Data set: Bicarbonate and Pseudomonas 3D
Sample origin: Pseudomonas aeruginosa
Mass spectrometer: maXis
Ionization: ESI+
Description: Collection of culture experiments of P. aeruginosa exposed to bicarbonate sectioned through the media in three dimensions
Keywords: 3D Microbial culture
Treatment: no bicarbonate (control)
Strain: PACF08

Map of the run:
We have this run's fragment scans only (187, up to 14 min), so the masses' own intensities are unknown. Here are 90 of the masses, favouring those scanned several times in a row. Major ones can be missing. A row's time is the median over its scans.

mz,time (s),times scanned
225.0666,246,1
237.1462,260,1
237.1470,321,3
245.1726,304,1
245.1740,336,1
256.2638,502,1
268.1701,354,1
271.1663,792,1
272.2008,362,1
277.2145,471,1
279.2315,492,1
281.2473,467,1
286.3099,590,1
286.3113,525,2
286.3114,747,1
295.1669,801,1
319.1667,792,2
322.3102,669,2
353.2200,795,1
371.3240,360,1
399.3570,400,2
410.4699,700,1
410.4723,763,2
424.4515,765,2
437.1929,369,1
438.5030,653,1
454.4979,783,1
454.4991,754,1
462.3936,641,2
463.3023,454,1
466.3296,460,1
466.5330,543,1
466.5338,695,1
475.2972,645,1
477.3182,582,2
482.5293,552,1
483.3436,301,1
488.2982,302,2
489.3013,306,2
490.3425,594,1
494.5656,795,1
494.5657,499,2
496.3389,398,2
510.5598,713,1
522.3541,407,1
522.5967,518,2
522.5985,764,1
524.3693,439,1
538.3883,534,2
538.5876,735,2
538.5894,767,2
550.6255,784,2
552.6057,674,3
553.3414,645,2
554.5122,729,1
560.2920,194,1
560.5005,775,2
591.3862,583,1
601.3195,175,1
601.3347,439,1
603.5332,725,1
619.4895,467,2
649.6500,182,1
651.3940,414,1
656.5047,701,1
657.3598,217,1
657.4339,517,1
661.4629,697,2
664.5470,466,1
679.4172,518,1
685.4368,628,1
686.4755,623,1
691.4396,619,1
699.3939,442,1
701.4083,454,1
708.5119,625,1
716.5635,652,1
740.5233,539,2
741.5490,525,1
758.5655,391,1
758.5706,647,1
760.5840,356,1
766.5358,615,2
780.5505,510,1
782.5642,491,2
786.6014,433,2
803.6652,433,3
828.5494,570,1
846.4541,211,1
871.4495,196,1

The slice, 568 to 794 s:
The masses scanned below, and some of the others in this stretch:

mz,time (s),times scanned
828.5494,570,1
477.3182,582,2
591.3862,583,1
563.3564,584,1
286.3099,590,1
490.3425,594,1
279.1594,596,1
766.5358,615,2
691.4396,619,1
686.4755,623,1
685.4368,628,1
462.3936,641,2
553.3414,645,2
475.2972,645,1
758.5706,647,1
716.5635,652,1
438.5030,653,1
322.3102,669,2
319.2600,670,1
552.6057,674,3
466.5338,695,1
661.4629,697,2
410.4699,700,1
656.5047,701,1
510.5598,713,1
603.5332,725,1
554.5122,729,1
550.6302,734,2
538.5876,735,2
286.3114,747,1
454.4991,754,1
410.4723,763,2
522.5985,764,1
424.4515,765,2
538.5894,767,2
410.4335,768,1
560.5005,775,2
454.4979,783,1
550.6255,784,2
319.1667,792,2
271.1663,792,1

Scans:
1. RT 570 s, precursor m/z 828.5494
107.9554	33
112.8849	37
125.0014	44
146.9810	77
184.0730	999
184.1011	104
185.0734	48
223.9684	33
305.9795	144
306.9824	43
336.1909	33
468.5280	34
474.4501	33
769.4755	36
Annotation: Ion C48H79NO8P+, likely [M+H]+ of C48H78NO8P; structure open. Confidence 0.74. Likely class: Glycerophospholipids.
Annotated peaks: 184.0730: C5H15NO4P+

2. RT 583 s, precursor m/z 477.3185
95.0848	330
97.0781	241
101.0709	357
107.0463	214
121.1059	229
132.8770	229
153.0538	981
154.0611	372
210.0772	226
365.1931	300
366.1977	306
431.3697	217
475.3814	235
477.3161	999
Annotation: Tentative composition C26H46NaO6+. This scan alone may not settle the call.

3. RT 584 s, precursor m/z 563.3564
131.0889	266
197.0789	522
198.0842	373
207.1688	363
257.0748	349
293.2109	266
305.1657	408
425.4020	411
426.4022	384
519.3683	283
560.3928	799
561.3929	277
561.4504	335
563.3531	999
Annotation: Losses from the precursor: CO2 to 519.3683. Formula: undetermined. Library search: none.

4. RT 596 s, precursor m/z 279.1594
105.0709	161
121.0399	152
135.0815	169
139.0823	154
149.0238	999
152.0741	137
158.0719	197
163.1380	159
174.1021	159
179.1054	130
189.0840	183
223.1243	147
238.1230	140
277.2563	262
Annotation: Ion C16H23O4+, likely [M+H]+ of C16H22O4; structure open. Some main peaks are unassigned, so the spectrum may be mixed.

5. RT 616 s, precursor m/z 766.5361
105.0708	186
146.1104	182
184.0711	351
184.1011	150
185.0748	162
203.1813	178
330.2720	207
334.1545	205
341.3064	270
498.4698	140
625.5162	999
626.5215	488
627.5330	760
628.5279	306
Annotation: Tentative composition C43H77NO8P+.

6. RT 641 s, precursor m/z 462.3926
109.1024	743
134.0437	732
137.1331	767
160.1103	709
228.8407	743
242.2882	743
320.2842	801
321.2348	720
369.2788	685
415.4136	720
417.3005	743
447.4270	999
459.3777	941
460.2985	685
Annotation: Tentative composition C27H53NNaO3+. This ion alone may not settle the call. Some main peaks are unassigned, so the spectrum may be mixed.

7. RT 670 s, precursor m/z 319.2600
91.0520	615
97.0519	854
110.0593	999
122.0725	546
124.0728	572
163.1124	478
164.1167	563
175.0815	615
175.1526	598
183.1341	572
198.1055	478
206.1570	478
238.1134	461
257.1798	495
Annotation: Formula: undetermined. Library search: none.

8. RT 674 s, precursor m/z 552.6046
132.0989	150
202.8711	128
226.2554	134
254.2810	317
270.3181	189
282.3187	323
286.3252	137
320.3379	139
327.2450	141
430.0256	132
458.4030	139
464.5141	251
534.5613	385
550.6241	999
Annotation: Formula: undetermined. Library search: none.

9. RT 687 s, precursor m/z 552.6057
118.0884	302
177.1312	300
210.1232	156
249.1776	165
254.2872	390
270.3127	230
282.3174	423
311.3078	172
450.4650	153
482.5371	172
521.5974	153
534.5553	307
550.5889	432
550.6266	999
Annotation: Formula: undetermined. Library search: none.

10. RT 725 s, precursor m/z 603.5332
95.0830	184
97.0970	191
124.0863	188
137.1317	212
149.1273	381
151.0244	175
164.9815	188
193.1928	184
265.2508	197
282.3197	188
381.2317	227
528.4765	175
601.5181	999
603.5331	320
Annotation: Tentative composition C39H71O4+. Some main peaks are unassigned, so the spectrum may be mixed.

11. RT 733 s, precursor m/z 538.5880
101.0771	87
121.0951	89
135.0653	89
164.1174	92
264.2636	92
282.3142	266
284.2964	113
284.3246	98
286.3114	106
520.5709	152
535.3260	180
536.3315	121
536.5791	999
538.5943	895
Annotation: Tentative composition C36H76NO+. This scan alone may not settle the call.

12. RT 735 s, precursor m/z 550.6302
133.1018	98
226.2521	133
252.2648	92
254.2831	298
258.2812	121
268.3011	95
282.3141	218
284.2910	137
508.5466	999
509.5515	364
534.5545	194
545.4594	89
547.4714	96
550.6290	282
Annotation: Tentative composition C38H80N+. This scan alone may not settle the call. Some main peaks are unassigned, so the spectrum may be mixed.

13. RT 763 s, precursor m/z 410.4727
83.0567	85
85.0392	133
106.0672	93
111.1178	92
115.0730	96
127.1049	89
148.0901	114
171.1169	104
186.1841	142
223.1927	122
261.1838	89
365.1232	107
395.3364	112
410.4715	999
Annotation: Tentative composition C28H60N+. This scan alone may not settle the call.

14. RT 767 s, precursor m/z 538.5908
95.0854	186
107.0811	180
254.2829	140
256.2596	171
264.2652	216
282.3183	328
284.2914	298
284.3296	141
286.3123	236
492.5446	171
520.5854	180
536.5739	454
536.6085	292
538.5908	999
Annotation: Tentative composition C36H76NO+.

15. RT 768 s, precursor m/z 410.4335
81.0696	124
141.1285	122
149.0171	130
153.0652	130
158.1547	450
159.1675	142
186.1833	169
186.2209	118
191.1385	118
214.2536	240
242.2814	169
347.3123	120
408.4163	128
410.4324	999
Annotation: Tentative composition C27H56NO+. This scan alone may not settle the call.

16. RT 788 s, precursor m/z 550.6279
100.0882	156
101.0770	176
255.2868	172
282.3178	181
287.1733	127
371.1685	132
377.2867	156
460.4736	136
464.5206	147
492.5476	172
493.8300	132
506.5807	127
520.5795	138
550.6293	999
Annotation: Tentative composition C38H80N+. Some main peaks are unassigned, so the spectrum may be mixed.

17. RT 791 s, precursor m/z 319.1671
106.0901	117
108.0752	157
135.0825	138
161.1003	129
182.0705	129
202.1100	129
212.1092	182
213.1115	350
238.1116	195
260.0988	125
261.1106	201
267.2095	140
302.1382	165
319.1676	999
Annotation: Tentative composition C18H19N6+.

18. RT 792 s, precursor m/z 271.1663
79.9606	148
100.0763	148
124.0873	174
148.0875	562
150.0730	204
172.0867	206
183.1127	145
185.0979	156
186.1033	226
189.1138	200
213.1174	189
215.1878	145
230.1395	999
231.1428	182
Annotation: Small ions: 100.0763 C5H10NO+. Tentative formulas, best first: C13H23N2O4+ 0.12. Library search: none.

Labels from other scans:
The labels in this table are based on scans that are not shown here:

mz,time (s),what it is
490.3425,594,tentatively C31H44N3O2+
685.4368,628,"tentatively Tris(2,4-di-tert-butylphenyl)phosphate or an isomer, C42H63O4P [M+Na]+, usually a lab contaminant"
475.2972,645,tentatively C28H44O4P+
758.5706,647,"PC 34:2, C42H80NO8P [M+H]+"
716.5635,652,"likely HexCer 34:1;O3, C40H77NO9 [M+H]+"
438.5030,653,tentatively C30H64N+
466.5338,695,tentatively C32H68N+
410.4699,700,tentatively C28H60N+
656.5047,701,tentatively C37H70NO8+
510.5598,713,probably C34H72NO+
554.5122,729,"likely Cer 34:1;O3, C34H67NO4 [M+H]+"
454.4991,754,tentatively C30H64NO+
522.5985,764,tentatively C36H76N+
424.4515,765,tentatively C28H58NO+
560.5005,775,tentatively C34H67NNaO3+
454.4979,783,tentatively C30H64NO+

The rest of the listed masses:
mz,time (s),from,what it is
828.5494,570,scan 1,probably C48H78NO8P [M+H]+
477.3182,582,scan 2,tentatively C26H46NaO6+
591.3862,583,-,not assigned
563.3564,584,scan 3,not assigned
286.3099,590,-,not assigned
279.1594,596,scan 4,probably C16H22O4 [M+H]+ (the spectrum may be mixed)
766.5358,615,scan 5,tentatively C43H77NO8P+
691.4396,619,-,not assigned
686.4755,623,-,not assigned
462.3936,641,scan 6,tentatively C27H53NNaO3+ (the spectrum may be mixed)
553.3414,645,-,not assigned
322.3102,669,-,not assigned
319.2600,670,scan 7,not assigned
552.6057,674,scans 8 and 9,not assigned
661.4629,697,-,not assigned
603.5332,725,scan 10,tentatively C39H71O4+ (the spectrum may be mixed)
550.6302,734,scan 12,tentatively C38H80N+ (the spectrum may be mixed)
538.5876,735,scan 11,tentatively C36H76NO+
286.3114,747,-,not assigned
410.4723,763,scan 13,tentatively C28H60N+
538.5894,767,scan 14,tentatively C36H76NO+
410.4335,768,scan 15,tentatively C27H56NO+
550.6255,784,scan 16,tentatively C38H80N+ (the spectrum may be mixed)
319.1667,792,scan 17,tentatively C18H19N6+
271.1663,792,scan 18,not assigned